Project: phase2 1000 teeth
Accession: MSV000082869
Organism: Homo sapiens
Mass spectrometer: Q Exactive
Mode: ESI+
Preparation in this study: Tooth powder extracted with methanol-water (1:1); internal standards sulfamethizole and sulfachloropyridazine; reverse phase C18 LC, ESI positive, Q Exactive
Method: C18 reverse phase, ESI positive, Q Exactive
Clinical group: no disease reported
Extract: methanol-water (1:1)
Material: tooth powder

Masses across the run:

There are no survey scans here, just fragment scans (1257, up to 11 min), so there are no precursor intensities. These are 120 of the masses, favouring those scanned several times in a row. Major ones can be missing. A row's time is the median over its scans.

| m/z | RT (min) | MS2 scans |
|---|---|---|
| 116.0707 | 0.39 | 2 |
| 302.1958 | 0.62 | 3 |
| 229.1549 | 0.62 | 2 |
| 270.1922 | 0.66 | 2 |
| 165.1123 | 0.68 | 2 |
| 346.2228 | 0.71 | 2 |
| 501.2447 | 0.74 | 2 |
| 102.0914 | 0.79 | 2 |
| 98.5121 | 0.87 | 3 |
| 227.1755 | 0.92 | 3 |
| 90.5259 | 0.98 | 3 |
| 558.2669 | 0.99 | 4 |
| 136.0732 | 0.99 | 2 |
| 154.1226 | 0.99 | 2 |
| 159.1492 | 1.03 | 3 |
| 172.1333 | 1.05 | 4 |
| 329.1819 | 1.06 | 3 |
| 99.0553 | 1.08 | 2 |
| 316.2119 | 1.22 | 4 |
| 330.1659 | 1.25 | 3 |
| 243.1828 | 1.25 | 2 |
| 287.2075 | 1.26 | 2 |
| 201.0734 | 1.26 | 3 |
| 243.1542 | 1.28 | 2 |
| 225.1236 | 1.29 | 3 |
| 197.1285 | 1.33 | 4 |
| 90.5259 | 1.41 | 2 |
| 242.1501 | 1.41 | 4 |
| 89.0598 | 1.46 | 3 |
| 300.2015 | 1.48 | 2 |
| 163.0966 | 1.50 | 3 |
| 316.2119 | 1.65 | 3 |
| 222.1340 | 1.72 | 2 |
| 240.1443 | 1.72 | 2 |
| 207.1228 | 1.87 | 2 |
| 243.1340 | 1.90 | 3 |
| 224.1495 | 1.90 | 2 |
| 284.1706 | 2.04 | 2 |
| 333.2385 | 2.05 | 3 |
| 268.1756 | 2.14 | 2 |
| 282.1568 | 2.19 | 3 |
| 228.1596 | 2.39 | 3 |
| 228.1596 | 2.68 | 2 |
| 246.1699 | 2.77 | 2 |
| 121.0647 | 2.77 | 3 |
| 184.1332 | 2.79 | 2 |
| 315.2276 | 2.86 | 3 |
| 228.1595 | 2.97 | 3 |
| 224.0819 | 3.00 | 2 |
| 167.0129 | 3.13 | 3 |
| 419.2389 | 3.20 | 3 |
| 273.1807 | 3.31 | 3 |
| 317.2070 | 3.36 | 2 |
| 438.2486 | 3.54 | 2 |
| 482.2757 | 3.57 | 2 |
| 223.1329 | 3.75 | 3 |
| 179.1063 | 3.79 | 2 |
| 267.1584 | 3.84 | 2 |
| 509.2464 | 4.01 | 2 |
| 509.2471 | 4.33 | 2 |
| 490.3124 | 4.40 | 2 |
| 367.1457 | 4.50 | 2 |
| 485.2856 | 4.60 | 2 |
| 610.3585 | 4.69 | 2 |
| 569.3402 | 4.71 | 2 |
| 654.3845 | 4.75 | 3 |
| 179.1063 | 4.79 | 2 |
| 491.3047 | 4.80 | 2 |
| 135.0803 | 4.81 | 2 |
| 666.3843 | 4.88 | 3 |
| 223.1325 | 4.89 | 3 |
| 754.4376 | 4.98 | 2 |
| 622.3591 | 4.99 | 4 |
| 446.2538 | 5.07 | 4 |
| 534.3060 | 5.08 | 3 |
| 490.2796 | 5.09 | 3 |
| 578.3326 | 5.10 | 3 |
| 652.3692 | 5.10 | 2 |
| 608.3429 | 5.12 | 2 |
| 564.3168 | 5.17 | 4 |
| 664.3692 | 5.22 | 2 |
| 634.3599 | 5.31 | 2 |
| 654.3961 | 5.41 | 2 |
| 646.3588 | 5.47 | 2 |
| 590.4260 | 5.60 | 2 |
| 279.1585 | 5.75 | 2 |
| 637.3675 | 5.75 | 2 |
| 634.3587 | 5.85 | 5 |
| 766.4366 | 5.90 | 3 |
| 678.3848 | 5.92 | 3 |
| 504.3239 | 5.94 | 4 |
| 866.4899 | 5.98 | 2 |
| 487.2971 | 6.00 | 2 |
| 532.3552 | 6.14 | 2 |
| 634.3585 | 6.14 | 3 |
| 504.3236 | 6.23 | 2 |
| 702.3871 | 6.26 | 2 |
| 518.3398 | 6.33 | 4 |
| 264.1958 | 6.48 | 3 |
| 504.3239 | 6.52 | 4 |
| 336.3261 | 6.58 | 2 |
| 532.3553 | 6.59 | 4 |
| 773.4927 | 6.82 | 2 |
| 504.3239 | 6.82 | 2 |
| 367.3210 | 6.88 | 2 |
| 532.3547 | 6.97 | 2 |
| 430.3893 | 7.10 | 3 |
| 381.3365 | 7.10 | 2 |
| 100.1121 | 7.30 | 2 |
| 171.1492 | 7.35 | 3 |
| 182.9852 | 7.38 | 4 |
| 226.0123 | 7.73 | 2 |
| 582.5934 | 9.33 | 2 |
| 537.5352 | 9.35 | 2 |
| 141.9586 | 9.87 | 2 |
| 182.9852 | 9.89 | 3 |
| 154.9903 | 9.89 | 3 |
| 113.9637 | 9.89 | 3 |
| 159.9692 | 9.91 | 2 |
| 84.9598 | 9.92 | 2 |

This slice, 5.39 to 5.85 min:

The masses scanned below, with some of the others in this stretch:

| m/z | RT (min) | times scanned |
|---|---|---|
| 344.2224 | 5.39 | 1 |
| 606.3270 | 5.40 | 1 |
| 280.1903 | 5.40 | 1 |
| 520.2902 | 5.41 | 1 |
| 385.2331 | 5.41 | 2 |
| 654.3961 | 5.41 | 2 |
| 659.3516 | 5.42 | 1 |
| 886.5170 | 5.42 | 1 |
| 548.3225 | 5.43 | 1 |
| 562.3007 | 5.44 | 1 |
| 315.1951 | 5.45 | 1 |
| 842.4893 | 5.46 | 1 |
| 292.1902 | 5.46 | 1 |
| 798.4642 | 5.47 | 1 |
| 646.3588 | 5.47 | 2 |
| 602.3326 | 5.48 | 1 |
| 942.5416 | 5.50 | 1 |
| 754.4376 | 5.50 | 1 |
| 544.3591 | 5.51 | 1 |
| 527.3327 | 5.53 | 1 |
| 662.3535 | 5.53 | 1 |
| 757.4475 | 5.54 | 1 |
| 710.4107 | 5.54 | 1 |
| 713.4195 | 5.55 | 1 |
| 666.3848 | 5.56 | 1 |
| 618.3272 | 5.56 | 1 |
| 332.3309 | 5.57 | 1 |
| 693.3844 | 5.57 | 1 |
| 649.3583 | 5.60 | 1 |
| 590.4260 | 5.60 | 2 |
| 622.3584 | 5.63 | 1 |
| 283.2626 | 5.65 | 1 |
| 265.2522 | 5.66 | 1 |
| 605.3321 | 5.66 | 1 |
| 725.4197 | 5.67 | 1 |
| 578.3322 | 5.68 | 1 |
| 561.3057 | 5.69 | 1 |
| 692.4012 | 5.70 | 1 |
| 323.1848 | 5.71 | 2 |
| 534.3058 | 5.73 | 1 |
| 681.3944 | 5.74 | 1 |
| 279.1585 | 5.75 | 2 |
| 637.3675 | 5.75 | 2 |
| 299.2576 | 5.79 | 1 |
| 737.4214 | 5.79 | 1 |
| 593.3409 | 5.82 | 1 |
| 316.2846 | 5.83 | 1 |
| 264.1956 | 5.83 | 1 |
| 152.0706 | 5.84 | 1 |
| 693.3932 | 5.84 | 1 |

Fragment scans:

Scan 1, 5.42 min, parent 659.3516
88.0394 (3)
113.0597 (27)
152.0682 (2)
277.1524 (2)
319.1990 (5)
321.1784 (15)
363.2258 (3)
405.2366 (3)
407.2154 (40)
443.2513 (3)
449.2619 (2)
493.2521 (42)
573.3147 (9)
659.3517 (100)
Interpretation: Likely formula C33H52N2O10 ([M+Na]+, ion C33H52N2NaO10+).

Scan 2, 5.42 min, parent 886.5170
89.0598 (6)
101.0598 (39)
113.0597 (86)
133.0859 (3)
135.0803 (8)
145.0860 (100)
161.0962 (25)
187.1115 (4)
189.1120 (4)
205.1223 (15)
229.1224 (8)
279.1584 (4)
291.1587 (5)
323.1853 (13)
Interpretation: Small ions: 145.0860 C7H13O3+, 113.0597 C6H9O2+, 101.0598 C5H9O2+, 89.0598 C4H9O2+. No confident formula. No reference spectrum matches.

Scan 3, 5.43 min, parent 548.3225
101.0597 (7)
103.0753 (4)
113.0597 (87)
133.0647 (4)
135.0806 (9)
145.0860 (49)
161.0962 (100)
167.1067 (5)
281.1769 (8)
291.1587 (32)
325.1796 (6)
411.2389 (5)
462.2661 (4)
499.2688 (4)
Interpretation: Small ions: 145.0860 C7H13O3+, 135.0806 C9H11O+, 101.0597 C5H9O2+. Tentative formulas, best first: C30H46NO8+ 0.77. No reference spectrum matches.

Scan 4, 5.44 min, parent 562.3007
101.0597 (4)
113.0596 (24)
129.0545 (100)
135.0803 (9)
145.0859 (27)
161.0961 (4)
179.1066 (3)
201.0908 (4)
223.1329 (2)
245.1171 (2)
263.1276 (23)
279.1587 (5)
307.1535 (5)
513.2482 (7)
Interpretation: Likely formula C30H40O9 ([M+NH4]+, ion C30H44NO9+). Class: Benzene and substituted derivatives.

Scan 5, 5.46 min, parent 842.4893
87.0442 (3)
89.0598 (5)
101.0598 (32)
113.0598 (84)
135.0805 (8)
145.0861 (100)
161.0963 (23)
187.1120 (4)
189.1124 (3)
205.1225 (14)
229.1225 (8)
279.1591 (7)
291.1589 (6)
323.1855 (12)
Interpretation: Best ion formula, uncertain: C43H72NO15+.
Chance of each structure for C43H68O15 [M+NH4]+:
COC1CC(OC2C(O)CC(OC3C(C)OC(OC4CCC5(C)C(=CCC6C5CC(OC(C)=O)C5(C)C(O)(C(C)=O)CCC65O)C4)CC3OC)OC2C)OC(C)C1O, p=0.19
none of these, p=0.81

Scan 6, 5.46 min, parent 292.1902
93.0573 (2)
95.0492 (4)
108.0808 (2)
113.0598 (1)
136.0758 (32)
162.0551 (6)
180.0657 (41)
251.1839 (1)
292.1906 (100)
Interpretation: Likely formula C17H25NO3 ([M+H]+, ion C17H26NO3+). Class: Benzene and substituted derivatives.
Chance of each structure for C17H25NO3 [M+H]+:
octyl 4-acetamidobenzoate, CCCCCCCCOC(=O)c1ccc(NC(C)=O)cc1 (in silico), p=0.14
CCCCCCCCOC(=O)c1ccc(N(C)C=O)cc1 (in silico), p=0.05
none of these, p=0.81

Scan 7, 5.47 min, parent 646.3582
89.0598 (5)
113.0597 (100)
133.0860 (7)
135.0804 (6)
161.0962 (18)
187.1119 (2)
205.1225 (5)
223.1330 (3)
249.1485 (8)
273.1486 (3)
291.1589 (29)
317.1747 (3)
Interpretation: C35H48O10, [M+NH4]+: C=C(C)C(=O)OCCOCCOCCOc1ccc(C(C)(C)c2ccc(OCCOCCOCCOC(=O)C(=C)C)cc2)cc1 or an isomer (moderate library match).

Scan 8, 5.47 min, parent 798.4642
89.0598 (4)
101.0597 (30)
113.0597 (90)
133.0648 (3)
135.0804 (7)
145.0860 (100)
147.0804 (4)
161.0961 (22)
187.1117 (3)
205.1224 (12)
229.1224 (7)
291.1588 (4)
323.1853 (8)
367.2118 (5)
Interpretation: Best ion formula, uncertain: C41H68NO14+.
Chance of each structure for C41H64O14 [M+NH4]+:
COC1CC(OC2CCC3(C)C(CCC45OC46CCC(C(C)=O)C6(C)C(OC(C)=O)C(OC(=O)C(C)C)C35)C2)OC(C)C1OC1OC(C)C(O)C(OC)C1O, p=0.10
none of these, p=0.90

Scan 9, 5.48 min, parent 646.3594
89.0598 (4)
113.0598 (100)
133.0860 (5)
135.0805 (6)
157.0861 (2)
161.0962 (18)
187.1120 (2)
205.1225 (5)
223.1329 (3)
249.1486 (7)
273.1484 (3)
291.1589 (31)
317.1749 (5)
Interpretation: [M+NH4]+ of C35H48O10; a weak lead is C=C(C)C(=O)OCCOCCOCCOc1ccc(C(C)(C)c2ccc(OCCOCCOCCOC(=O)C(=C)C)cc2)cc1 or something close to it. Class: Benzene and substituted derivatives.
Chance of each structure for C35H48O10 [M+NH4]+:
C=C(C)C(=O)OCCOCCOCCOc1ccc(C(C)(C)c2ccc(OCCOCCOCCOC(=O)C(=C)C)cc2)cc1, p=0.21
C=C(C)C(=O)OCCOCCOCCOCCOc1ccc(C(C)(C)c2ccc(OCCOCCOC(=O)C(=C)C)cc2)cc1, p=0.16
C=C(C)C(=O)OCCOC(C)Oc1ccc(C(C)(C)c2ccc(OC(C)OC(C)OC(C)OCCOC(=O)C(=C)C)cc2)cc1, p=0.03
none of these, p=0.60

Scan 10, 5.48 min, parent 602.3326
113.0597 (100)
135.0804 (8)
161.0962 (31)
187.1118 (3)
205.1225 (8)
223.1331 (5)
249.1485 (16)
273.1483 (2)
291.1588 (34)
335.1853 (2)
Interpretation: Tentatively C=C(C)C(=O)OCCOCCOCCOc1ccc(C(C)(C)c2ccc(OCCOCCOC(=O)C(=C)C)cc2)cc1 (C33H44O9, [M+NH4]+). Class: Benzene and substituted derivatives.
Chance of each structure for C33H44O9 [M+NH4]+:
C=C(C)C(=O)OCCOCCOCCOc1ccc(C(C)(C)c2ccc(OCCOCCOC(=O)C(=C)C)cc2)cc1, p=0.67
none of these, p=0.33

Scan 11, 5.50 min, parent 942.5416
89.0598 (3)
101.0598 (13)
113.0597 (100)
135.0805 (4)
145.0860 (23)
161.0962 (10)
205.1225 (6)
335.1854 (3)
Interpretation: Small ions: 145.0860 C7H13O3+, 113.0597 C6H9O2+, 101.0598 C5H9O2+. No confident formula. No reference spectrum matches.

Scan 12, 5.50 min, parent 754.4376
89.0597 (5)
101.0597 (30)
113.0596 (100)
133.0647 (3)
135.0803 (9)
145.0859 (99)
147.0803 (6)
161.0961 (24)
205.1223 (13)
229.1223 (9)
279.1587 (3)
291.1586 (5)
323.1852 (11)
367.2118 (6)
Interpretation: Best ion formula, uncertain: C39H64NO13+.

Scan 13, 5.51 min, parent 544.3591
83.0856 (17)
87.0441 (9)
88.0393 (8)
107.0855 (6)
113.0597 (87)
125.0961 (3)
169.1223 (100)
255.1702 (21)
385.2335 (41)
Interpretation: Best ion formula, uncertain: C27H50N3O8+.

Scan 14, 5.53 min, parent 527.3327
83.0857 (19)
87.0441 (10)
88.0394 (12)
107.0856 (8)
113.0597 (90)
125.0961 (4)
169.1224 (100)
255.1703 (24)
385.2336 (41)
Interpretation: Best ion formula, uncertain: C27H47N2O8+.

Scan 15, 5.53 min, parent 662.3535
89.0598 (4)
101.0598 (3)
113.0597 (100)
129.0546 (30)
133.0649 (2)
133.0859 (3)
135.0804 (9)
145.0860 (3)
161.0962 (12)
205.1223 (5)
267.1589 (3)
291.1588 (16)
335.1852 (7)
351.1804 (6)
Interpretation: Likely formula C35H48O11 ([M+NH4]+, ion C35H52NO11+). Class: Benzene and substituted derivatives.

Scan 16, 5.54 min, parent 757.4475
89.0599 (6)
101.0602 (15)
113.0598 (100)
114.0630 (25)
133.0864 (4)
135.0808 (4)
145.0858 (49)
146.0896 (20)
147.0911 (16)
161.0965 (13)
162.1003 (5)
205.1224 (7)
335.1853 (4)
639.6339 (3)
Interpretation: Small ions: 147.0911 C9H11N2+, 113.0598 C6H9O2+, 101.0602 C5H9O2+, 89.0599 C4H9O2+. No confident formula. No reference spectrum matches.

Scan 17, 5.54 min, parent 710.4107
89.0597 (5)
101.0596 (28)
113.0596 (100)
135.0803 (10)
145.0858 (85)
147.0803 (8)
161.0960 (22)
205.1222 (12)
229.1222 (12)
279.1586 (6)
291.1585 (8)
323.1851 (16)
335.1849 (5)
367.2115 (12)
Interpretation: Likely formula C37H56O12 ([M+NH4]+, ion C37H60NO12+).

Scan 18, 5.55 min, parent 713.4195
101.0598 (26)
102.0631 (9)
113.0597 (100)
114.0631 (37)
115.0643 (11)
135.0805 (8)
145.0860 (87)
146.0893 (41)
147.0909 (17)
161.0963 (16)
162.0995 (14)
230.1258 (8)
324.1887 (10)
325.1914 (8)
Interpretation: Small ions: 145.0860 C7H13O3+, 135.0805 C9H11O+, 113.0597 C6H9O2+, 101.0598 C5H9O2+. No confident formula. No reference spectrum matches.

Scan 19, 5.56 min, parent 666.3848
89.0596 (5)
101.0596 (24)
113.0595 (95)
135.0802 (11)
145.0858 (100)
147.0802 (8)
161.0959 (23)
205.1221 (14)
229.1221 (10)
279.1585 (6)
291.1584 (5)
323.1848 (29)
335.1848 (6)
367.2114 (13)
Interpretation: Likely formula C35H52O11 ([M+NH4]+, ion C35H56NO11+).

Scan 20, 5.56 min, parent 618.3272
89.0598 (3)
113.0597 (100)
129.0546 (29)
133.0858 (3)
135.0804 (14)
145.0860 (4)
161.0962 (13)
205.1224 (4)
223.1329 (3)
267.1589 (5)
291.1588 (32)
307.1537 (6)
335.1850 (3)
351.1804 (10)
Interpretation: [M+NH4]+ of C33H44O10; a weak lead is C=C(C)C(=O)OCCOCC(O)COc1ccc(C(C)(C)c2ccc(OCC(O)COCCOC(=O)C(=C)C)cc2)cc1 or something close to it. Class: Benzene and substituted derivatives.

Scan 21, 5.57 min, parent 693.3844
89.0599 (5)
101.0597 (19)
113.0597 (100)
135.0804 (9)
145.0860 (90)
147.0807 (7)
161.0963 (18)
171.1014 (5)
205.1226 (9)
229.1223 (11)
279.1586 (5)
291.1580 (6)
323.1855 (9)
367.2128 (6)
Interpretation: Elutes with scan 17, and together they fit one molecule, C37H56O12, as [M+NH4]+ there and [M+H]+ here. That would make the ion C37H57O12+.

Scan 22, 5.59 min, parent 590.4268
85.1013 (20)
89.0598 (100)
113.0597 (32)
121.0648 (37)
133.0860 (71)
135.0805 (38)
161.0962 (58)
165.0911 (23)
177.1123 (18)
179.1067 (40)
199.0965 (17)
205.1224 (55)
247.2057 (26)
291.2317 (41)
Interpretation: [M+NH4]+ of C31H56O9; a weak lead is CCCCCCCCCc1ccc(OCCOCCOCCOCCOCCOCCOCCOCCO)cc1 or something close to it. Class: Phenol ethers.
Chance of each structure for C31H56O9 [M+NH4]+:
CCCCCCCCCc1ccc(OCCOCCOCCOCCOCCOCCOCCOCCO)cc1, p=0.30
CCCCCCC(C)(C)c1ccc(OCCOCCOCCOCCOCCOCCOCCOCCO)cc1, p=0.20
none of these, p=0.50

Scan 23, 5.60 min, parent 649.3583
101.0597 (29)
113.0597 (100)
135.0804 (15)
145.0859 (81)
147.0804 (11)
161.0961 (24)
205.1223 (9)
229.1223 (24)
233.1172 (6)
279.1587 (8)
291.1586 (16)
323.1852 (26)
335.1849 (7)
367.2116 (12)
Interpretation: Elutes with scan 19, and together they fit one molecule, C35H52O11, as [M+NH4]+ there and [M+H]+ here. That would make the ion C35H53O11+.

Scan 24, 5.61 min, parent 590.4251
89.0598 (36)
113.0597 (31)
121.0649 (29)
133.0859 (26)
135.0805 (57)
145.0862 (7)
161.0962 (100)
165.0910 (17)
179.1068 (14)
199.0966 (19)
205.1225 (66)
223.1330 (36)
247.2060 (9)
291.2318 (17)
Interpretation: Likely formula C31H56O9 ([M+NH4]+, ion C31H60NO9+).
Chance of each structure for C31H56O9 [M+NH4]+:
CCCCCCCCCc1ccc(OCCOCCOCCOCCOCCOCCOCCOCCO)cc1, p=0.48
CCCCCCC(C)(C)c1ccc(OCCOCCOCCOCCOCCOCCOCCOCCO)cc1, p=0.03
CCCCCCCCCc1ccccc1OCCOCCOCCOCCOCCOCCOCCOCCO, p=0.03
none of these, p=0.46

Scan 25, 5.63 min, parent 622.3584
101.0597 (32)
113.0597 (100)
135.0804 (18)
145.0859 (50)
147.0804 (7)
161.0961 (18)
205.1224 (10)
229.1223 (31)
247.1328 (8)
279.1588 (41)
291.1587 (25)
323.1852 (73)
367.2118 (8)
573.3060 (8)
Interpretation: Likely formula C33H48O10 ([M+NH4]+, ion C33H52NO10+).

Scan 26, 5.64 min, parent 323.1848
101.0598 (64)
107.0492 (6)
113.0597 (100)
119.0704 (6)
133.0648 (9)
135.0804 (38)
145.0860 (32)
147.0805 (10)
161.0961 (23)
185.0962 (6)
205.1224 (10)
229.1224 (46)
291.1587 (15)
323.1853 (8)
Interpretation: Losses from the precursor: CH4O to 291.1587. Best ion formula, uncertain: C18H27O5+.

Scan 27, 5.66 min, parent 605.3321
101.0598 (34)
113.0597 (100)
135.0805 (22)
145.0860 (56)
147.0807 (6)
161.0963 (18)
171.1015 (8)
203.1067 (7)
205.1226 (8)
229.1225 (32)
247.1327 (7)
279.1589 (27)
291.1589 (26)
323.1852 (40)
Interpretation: Appears at about the same time as scan 25, and the two masses fit one molecule, C33H48O10, as [M+NH4]+ there and [M+H]+ here. So this ion is probably C33H49O10+.

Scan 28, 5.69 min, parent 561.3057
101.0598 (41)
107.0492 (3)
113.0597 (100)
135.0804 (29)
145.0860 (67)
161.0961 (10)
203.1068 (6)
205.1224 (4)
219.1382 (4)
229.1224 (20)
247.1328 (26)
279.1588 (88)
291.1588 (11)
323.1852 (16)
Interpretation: Best ion formula, uncertain: C31H45O9+.
Chance of each structure for C31H44O9 [M+H]+:
CC1OC2CC(OC3CCC4(C=O)C5CCC6(C)C(C7=CC(=O)OC7)CCC6(O)C5CCC4(O)C3)OC(C)C2O1, p=0.17
none of these, p=0.83

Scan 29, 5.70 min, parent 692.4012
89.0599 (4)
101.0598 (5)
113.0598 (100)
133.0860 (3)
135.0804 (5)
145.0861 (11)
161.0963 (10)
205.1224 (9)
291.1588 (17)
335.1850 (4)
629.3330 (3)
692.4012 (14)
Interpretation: Best ion formula, uncertain: C37H58NO11+. Another ion of the same compound would help confirm this.

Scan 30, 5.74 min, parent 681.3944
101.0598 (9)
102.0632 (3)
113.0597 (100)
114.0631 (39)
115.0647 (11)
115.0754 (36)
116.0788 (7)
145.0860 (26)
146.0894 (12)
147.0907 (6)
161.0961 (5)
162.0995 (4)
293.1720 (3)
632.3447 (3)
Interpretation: Small ions: 145.0860 C7H13O3+, 115.0754 C6H11O2+, 113.0597 C6H9O2+, 101.0598 C5H9O2+. No confident formula. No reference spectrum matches.

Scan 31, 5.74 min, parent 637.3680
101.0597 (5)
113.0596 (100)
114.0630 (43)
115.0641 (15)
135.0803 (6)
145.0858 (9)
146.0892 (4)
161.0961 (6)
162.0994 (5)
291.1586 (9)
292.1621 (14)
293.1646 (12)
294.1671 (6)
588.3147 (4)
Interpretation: Best ion formula, uncertain: C33H53N2O10+. A better scan would help confirm this.

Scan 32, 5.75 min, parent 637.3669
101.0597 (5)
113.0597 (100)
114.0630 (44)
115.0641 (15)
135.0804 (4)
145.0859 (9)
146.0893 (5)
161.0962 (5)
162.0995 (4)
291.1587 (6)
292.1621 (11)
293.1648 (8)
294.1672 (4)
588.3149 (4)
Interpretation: Best ion formula, uncertain: C33H53N2O10+. A better scan would help confirm this.

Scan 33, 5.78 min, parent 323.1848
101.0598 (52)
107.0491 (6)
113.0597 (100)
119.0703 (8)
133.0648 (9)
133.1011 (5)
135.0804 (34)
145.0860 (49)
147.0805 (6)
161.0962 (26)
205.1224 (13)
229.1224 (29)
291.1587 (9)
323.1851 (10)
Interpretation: Best ion formula, uncertain: C18H27O5+.

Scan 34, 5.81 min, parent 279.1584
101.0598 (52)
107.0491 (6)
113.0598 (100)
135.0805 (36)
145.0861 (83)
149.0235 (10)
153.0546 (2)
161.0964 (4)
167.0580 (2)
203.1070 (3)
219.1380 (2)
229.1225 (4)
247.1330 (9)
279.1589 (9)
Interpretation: Best ion formula, uncertain: C16H23O4+.

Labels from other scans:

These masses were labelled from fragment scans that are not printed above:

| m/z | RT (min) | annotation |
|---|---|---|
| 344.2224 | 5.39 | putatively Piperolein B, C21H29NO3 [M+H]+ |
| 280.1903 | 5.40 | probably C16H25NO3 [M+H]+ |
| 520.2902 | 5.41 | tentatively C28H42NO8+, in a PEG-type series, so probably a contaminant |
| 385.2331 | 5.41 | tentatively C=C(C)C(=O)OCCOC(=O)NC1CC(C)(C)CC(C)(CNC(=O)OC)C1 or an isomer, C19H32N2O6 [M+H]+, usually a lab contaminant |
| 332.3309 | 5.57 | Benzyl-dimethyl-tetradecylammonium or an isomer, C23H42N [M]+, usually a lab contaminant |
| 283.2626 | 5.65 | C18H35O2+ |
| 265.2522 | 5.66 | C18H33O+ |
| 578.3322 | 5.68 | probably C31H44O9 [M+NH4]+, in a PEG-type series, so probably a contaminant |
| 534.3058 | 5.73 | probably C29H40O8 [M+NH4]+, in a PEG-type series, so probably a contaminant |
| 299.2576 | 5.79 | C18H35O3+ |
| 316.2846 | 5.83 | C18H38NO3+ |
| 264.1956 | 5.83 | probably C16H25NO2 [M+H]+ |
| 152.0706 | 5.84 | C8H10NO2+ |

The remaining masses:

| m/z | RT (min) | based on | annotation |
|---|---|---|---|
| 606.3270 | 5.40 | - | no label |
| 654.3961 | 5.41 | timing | probably [M+NH4]+ of the molecule that gives 659.3516 (C33H52N2O10) |
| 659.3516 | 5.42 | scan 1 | probably C33H52N2O10 [M+Na]+ |
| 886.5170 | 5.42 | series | likely an ethoxylated polymer, one of a series 44.026 Da apart in neutral mass |
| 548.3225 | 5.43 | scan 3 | no label |
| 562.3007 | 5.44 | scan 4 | probably C30H40O9 [M+NH4]+ |
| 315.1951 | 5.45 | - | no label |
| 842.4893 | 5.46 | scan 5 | tentatively C43H72NO15+, in a PEG-type series, so probably a contaminant |
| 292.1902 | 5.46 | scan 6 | probably C17H25NO3 [M+H]+ |
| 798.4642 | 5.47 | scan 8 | tentatively C41H68NO14+, in a PEG-type series, so probably a contaminant |
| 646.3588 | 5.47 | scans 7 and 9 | tentatively C=C(C)C(=O)OCCOCCOCCOc1ccc(C(C)(C)c2ccc(OCCOCCOCCOC(=O)C(=C)C)cc2)cc1 or an isomer, C35H48O10 [M+NH4]+ |
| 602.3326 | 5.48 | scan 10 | tentatively C=C(C)C(=O)OCCOCCOCCOc1ccc(C(C)(C)c2ccc(OCCOCCOC(=O)C(=C)C)cc2)cc1, C33H44O9 [M+NH4]+, usually a lab contaminant |
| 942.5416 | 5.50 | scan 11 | no label |
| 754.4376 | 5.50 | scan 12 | tentatively C39H64NO13+, in a PEG-type series, so probably a contaminant |
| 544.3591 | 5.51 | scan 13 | tentatively C27H50N3O8+ |
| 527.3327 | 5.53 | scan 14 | tentatively C27H47N2O8+ |
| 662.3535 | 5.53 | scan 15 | probably C35H48O11 [M+NH4]+ |
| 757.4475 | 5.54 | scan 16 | no label |
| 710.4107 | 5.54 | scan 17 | probably C37H56O12 [M+NH4]+, in a PEG-type series, so probably a contaminant |
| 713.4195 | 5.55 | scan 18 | no label |
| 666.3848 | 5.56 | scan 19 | probably C35H52O11 [M+NH4]+, in a PEG-type series, so probably a contaminant |
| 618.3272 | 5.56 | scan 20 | tentatively C=C(C)C(=O)OCCOCC(O)COc1ccc(C(C)(C)c2ccc(OCC(O)COCCOC(=O)C(=C)C)cc2)cc1 or an isomer, C33H44O10 [M+NH4]+ |
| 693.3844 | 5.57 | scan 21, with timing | probably [M+H]+ of the molecule that gives 710.4107 (C37H56O12), in a PEG-type series, so probably a contaminant |
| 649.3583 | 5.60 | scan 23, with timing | probably [M+H]+ of the molecule that gives 666.3848 (C35H52O11), in a PEG-type series, so probably a contaminant |
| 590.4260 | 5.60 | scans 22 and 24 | tentatively CCCCCCCCCc1ccc(OCCOCCOCCOCCOCCOCCOCCOCCO)cc1 or an isomer, C31H56O9 [M+NH4]+, usually a lab contaminant |
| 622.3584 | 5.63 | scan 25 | probably C33H48O10 [M+NH4]+, in a PEG-type series, so probably a contaminant |
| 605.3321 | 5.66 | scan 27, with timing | probably [M+H]+ of the molecule that gives 622.3584 (C33H48O10), in a PEG-type series, so probably a contaminant |
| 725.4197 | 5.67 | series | likely an ethoxylated polymer, one of a series 44.026 Da apart in neutral mass |
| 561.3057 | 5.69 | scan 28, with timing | probably [M+H]+ of the molecule that gives 578.3322 (C31H44O9), in a PEG-type series, so probably a contaminant |
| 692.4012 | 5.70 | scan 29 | tentatively C37H58NO11+ |
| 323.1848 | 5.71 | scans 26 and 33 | tentatively C18H27O5+ |
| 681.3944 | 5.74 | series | likely an ethoxylated polymer, one of a series 44.026 Da apart in neutral mass |
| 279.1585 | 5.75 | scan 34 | tentatively C16H23O4+ |
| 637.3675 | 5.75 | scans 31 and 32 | tentatively C33H53N2O10+ |
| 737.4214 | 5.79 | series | likely an ethoxylated polymer, one of a series 44.026 Da apart in neutral mass |
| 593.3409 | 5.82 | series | likely an ethoxylated polymer, one of a series 44.026 Da apart in neutral mass |
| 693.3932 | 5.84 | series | likely an ethoxylated polymer, one of a series 44.026 Da apart in neutral mass |

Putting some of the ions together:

- At 5.42 min, 2 masses probably come from one molecule, C33H52N2O10: 659.3516 [M+Na]+ and 654.3961 [M+NH4]+.
- At 5.54 min, 2 masses probably come from one molecule, C37H56O12, in a PEG-type series, so probably a contaminant: 710.4107 [M+NH4]+ and 693.3844 [M+H]+.
- At 5.56 min, 2 masses probably come from one molecule, C35H52O11, in a PEG-type series, so probably a contaminant: 666.3848 [M+NH4]+ and 649.3583 [M+H]+.
- At 5.63 min, 2 masses probably come from one molecule, C33H48O10, in a PEG-type series, so probably a contaminant: 622.3584 [M+NH4]+ and 605.3321 [M+H]+.
- At 5.68 min, 2 masses probably come from one molecule, C31H44O9, in a PEG-type series, so probably a contaminant: 578.3322 [M+NH4]+ and 561.3057 [M+H]+.